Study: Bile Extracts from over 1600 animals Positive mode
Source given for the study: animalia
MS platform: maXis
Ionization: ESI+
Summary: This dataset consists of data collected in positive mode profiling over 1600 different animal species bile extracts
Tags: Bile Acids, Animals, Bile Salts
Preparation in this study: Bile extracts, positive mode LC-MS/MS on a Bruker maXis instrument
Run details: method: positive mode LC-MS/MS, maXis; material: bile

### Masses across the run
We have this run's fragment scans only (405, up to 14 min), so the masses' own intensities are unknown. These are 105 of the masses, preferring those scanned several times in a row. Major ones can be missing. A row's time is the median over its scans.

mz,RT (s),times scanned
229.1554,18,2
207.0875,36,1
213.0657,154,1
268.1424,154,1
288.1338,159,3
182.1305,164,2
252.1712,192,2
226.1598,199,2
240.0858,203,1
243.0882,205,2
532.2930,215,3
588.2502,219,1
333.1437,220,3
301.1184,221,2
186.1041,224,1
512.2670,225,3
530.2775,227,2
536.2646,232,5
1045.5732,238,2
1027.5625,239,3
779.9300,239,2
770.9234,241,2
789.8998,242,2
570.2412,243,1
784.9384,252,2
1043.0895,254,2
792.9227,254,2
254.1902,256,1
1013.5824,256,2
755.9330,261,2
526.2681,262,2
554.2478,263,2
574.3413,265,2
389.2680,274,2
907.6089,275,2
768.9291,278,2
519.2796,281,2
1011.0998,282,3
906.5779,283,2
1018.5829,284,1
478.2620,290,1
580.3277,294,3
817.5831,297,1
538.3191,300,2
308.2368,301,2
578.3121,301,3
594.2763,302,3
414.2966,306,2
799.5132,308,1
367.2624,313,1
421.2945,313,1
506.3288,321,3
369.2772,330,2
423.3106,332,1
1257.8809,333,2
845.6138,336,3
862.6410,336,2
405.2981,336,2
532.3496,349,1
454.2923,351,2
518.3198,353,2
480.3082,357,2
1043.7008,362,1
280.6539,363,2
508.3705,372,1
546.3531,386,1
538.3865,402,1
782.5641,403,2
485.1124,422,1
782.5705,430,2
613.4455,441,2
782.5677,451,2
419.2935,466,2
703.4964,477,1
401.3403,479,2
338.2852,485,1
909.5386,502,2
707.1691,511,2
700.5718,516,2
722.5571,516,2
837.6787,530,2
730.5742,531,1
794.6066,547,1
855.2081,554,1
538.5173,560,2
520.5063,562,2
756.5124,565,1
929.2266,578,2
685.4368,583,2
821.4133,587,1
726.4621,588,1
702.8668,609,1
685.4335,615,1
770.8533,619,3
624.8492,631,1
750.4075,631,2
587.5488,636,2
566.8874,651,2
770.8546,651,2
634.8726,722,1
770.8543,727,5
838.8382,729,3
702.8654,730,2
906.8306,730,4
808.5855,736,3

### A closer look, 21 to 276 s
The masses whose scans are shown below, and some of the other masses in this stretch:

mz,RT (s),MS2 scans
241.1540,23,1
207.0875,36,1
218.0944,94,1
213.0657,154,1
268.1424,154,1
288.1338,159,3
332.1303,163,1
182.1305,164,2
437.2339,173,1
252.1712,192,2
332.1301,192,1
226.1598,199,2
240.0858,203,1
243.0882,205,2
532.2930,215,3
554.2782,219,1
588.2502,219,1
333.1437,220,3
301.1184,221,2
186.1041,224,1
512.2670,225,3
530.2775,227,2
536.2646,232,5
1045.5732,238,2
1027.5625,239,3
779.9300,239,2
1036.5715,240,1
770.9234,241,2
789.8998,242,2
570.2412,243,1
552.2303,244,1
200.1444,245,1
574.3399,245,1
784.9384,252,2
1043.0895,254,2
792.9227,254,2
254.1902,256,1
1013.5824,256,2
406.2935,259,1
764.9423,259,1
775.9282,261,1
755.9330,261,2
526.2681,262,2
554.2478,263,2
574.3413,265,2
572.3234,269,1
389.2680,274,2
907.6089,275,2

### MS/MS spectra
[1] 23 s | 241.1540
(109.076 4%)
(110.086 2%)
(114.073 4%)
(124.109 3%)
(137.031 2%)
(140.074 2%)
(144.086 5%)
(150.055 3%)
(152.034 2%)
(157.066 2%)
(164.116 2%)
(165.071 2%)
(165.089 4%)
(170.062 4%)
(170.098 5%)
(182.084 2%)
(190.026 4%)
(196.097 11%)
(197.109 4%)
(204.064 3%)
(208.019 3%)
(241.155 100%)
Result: The ion is C12H21N2O3+. A better scan would help confirm this.

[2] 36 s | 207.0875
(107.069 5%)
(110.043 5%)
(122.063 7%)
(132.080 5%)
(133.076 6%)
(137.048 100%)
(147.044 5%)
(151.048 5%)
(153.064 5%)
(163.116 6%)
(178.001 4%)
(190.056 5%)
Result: Ion formula probably C9H11N4O2+. Confidence 0.56.
Peaks:
m/z 133.076 C8H9N2+ (loss of CH2N2O2)

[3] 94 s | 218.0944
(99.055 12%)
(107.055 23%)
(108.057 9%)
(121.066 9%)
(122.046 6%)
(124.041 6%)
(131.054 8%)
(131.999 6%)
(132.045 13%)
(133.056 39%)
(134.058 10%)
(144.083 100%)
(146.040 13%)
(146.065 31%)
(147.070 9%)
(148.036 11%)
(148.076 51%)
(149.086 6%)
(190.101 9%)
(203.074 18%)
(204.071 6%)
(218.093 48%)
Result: Small ions: 121.066 C8H9O+, 99.055 C4H7N2O+.

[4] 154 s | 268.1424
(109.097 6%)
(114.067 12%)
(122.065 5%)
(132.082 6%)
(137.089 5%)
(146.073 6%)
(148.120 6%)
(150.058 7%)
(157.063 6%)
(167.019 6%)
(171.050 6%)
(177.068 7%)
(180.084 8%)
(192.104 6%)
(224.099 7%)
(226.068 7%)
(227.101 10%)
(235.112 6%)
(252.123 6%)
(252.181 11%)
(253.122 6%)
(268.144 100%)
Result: The ion is C16H18N3O+. A better scan would help confirm this.

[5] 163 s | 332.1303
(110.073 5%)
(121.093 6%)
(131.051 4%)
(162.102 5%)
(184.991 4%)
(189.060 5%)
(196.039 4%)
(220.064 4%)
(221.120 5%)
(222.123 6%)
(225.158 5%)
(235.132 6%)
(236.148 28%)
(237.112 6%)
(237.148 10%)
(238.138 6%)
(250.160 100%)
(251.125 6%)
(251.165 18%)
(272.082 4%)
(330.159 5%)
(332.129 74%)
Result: Formula candidates: C18H22NO3S+ 0.29.

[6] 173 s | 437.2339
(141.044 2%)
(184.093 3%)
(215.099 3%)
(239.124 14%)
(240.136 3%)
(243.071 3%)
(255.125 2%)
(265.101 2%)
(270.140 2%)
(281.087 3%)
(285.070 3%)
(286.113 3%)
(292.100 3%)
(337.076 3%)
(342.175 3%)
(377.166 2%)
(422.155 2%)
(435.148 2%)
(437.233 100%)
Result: Ion formula probably C18H38NaO10+. This ion alone may not settle the call.

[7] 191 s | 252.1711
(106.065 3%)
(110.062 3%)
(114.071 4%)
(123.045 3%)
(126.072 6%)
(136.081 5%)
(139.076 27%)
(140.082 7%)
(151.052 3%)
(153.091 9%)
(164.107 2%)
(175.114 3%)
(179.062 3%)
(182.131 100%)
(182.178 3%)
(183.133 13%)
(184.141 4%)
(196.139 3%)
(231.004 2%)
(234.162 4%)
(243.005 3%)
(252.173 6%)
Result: Ion formula probably C13H22N3O2+. A better scan would help confirm this. Confidence 0.77.
Peaks:
m/z 153.091 C9H13O2+ (loss of C4H9N3)

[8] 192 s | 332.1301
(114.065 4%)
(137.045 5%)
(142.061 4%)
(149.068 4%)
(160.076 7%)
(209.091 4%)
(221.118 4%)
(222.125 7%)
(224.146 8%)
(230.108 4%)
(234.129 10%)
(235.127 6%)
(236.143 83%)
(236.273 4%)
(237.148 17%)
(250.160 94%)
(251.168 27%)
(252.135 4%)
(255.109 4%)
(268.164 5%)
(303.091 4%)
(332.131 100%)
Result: Formula candidates: C18H22NO3S+ 0.32.

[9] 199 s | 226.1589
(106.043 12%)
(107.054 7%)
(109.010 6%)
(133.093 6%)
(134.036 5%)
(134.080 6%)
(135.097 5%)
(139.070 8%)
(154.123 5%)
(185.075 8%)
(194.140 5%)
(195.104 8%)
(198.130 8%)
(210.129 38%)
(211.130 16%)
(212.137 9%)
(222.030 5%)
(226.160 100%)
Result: Ion formula probably C16H20N+.

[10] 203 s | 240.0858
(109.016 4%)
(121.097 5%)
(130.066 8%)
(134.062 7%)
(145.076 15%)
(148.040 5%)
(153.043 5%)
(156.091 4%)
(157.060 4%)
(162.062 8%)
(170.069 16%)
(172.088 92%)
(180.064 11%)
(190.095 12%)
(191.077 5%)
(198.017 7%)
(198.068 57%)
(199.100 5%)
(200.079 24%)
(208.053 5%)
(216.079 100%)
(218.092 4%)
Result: Likely calcium adduct ion: CaC8H19NO3Na+. Confidence 0.54.

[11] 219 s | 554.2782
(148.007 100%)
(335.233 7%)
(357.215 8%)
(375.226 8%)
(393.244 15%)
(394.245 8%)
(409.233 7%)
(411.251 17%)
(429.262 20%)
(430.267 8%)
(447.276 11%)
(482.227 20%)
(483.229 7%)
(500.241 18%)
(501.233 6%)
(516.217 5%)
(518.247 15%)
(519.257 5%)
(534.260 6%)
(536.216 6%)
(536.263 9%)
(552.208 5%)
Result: Ion C26H45NNaO8S+, likely [M+Na]+ of C26H45NO8S; structure open. Confidence 0.91. Class: Steroids and steroid derivatives.
Peaks:
m/z 536.263 C26H43NNaO7S+ (loss of H2O)
m/z 394.245 C18H36NO8+ (loss of C8H9NaS)
m/z 148.007 C4H6NO3S+
Ranked candidates for C26H45NO8S [M+Na]+:
CC(CCC(=O)NCCS(=O)(=O)O)C1CCC2C3C(O)C(O)C4CC(O)CCC4(C)C3CC(O)C12C (in silico) 0.08
CC(CCC(=O)NCCS(=O)(=O)O)C1CCC2C3C(O)CC4C(O)C(O)CCC4(C)C3CC(O)C12C 0.04
other 0.88

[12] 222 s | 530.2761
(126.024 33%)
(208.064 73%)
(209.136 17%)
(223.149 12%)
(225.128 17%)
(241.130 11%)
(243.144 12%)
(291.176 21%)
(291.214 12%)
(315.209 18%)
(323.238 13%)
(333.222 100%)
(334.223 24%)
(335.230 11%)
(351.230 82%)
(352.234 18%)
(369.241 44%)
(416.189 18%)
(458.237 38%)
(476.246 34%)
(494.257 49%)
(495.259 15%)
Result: Ion C26H44NO8S+, likely [M+H]+ of C26H43NO8S; structure open. Confidence 0.94.
Peaks:
m/z 494.257 C26H40NO6S+ (loss of 2 H2O)
m/z 476.246 C26H38NO5S+ (loss of 3 H2O)
m/z 458.237 C26H36NO4S+
m/z 416.189 C23H30NO4S+
m/z 369.241 C24H33O3+
m/z 351.230 C24H31O2+
m/z 315.209 C24H27+
m/z 225.128 C16H17O+
m/z 223.149 C17H19+
m/z 209.136 C13H21S+
m/z 208.064 C7H14NO4S+
Ranked candidates for C26H43NO8S [M+H]+:
CC(C=CC(=O)NCCS(=O)(=O)O)C1CCC2C3C(O)C(O)C4CC(O)CCC4(C)C3CC(O)C12C 0.10
other 0.90

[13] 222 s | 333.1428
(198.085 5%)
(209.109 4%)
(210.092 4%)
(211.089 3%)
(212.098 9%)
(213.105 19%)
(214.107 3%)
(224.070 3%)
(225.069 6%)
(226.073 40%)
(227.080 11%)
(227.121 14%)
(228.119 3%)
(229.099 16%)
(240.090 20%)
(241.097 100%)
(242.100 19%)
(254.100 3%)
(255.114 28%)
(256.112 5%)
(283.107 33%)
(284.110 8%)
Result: Ion C17H21N2O5+, likely [M+H]+ of C17H20N2O5; structure open. Confidence 0.94.
Peaks:
m/z 283.107 C16H15N2O3+
m/z 255.114 C15H15N2O2+ (loss of C2H6O3)
m/z 241.097 C14H13N2O2+ (loss of C3H8O3)
m/z 227.080 C13H11N2O2+ (loss of C4H10O3)
m/z 209.109 C14H13N2+ (loss of C3H8O5)

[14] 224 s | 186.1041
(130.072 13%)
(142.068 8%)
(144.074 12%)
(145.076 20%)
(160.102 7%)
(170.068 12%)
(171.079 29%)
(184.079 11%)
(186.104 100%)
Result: The ion is C11H12N3+. A better scan would help confirm this.

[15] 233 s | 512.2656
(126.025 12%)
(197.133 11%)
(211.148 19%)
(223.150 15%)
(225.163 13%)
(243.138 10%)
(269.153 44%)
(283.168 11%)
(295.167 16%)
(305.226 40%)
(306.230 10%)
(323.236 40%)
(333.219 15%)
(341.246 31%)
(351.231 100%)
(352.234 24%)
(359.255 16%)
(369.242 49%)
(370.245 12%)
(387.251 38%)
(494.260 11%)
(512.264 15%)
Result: Level 3: related to the [M+H]+ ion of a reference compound, CC(CCC(=O)NCCS(=O)(=O)O)C1CCC2C3C(=O)CC4CC(=O)CCC4(C)C3CC(=O)C12C, with +H2 (+2.0157 Da). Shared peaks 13, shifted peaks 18. Formula C26H41NO7S, [M+H]+. The link is tentative.
Peaks:
m/z 512.264 precursor
m/z 494.260 C26H40NO6S+ (loss of H2O)
m/z 387.251 C24H35O4+ (loss of C2H7NO3S)
m/z 369.242 C24H33O3+
m/z 351.231 C24H31O2+
m/z 341.246 C23H33O2+ (loss of C3H9NO5S)
m/z 333.219 C24H29O+
m/z 323.236 C23H31O+
m/z 305.226 C23H29+
m/z 243.138 C16H19O2+
m/z 223.150 C14H23S+
m/z 211.148 C16H19+
m/z 197.133 C15H17+

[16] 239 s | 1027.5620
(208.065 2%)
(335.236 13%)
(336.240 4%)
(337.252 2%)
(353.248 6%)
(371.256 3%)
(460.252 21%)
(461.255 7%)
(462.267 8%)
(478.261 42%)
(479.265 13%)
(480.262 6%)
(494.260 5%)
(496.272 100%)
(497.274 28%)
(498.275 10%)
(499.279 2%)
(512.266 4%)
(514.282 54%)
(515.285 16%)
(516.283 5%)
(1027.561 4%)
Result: The ion is C52H87N2O14S2+. Confidence 0.99. Class: Steroids and steroid derivatives.

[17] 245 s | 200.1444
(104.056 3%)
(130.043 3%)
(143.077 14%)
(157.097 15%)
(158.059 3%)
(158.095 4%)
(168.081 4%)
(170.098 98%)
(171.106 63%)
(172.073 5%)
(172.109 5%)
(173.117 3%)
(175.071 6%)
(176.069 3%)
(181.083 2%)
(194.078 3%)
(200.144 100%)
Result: The ion is C14H18N+. A better scan would help confirm this. Much of the strong signal is not assigned to this ion.

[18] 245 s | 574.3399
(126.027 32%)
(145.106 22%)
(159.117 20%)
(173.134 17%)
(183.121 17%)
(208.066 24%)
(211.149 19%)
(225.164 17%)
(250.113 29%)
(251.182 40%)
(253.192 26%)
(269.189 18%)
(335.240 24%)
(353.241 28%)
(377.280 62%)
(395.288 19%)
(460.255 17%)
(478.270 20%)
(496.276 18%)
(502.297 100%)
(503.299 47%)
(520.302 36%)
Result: Ion C29H52NO8S+, likely [M+H]+ of C29H51NO8S; structure open. Confidence 0.92. Class: Steroids and steroid derivatives.
Peaks:
m/z 502.297 C29H44NO4S+
m/z 377.280 C27H37O+
m/z 269.189 C19H25O+
m/z 251.182 C16H27S+
m/z 225.164 C17H21+
m/z 211.149 C16H19+
m/z 183.121 C11H19S+
m/z 159.117 C12H15+

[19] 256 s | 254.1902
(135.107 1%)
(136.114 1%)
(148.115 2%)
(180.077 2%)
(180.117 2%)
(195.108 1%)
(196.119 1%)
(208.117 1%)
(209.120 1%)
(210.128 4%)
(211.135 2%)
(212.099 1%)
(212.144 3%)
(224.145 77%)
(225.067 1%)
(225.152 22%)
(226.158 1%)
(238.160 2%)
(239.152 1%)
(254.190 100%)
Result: The ion is C18H24N+. Confidence 1.00.
Peaks:
m/z 254.190 precursor
m/z 224.145 C16H18N+ (loss of C2H6)
m/z 210.128 C15H16N+ (loss of C3H8)

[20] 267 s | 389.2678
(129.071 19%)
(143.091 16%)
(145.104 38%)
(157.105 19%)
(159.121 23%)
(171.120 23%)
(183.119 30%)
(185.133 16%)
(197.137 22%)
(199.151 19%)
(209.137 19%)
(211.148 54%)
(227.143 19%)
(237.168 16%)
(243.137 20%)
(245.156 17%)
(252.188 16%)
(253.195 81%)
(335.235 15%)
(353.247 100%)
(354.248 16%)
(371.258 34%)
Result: Ion C24H37O4+, likely [M+H-2H2O]+ of C24H40O6; structure open. Confidence 0.73. Class: Steroids and steroid derivatives.
Peaks:
m/z 371.258 C24H35O3+ (loss of H2O)
m/z 353.247 C24H33O2+ (loss of 2 H2O)
m/z 335.235 C24H31O+ (loss of 3 H2O)
m/z 253.195 C19H25+ (loss of C5H12O4)
m/z 243.137 C16H19O2+ (loss of C8H18O2)
m/z 227.143 C16H19O+ (loss of C8H18O3)
m/z 211.148 C16H19+ (loss of C8H18O4)
m/z 185.133 C14H17+
m/z 129.071 C10H9+
Ranked candidates for C24H40O6 [M+H-2H2O]+:
CC(CCC(=O)O)C1(O)CCC2C3C(O)CC4CC(O)CCC4(C)C3CC(O)C21C 0.05
CC(CCC(=O)O)C1C(O)CC2C3C(O)CC4CC(O)CCC4(C)C3CC(O)C21C 0.05
other 0.90

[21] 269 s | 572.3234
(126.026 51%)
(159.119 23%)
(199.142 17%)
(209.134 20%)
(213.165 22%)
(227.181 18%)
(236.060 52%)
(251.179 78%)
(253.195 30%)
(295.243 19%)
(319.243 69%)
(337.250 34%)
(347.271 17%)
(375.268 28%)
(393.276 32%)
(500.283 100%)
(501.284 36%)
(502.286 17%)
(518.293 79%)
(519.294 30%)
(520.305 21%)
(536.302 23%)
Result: The ion is C29H50NO8S+. Confidence 0.98. Class: Steroids and steroid derivatives.
Peaks:
m/z 536.302 C29H46NO6S+ (loss of 2 H2O)
m/z 518.293 C29H44NO5S+ (loss of 3 H2O)
m/z 500.283 C29H42NO4S+
m/z 393.276 C27H37O2+
m/z 347.271 C26H35+
m/z 319.243 C21H35S+
m/z 253.195 C19H25+
m/z 251.179 C19H23+
m/z 236.060 C8H14NO5S+
m/z 213.165 C13H25S+
m/z 209.134 C13H21S+
m/z 159.119 C9H19S+

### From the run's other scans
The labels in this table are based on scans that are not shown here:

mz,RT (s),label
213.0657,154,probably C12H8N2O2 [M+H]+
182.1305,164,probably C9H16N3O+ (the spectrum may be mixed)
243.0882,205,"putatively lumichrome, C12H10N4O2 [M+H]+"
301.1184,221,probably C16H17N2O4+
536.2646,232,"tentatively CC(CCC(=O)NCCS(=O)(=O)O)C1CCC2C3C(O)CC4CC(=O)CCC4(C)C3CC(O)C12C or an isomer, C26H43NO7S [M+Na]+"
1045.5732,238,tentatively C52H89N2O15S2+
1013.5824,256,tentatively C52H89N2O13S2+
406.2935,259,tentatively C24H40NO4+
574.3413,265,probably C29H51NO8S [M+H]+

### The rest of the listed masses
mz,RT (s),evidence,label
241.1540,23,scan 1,probably C12H21N2O3+
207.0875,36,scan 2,tentatively C9H11N4O2+
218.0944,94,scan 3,unlabelled
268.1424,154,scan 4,probably C16H18N3O+
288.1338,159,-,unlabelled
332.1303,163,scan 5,unlabelled
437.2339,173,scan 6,tentatively C18H38NaO10+
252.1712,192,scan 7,tentatively C13H22N3O2+
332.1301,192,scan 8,unlabelled
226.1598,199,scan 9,tentatively C16H20N+
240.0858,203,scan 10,probably a calcium adduct ion
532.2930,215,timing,probably [M+H]+ of the molecule that gives 554.2782 (C26H45NO8S)
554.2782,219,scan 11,probably C26H45NO8S [M+Na]+
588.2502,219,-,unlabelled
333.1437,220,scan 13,probably C17H20N2O5 [M+H]+
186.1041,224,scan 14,probably C11H12N3+
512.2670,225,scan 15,probably C26H41NO7S [M+H]+
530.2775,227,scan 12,probably C26H43NO8S [M+H]+
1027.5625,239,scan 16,C52H87N2O14S2+
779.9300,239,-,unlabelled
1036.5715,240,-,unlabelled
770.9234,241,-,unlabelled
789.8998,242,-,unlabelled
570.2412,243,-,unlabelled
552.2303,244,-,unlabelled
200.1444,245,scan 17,probably C14H18N+ (the spectrum may be mixed)
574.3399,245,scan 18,probably C29H51NO8S [M+H]+
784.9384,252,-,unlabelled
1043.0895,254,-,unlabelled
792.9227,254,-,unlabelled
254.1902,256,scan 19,C18H24N+
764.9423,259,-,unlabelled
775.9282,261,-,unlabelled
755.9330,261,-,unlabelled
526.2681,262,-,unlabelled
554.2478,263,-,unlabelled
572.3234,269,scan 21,C29H50NO8S+
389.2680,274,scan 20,probably C24H40O6 [M+H-2H2O]+
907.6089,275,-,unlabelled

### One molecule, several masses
- At 219 s, 2 masses probably come from one molecule, C26H45NO8S: 554.2782 [M+Na]+ and 532.2930 [M+H]+.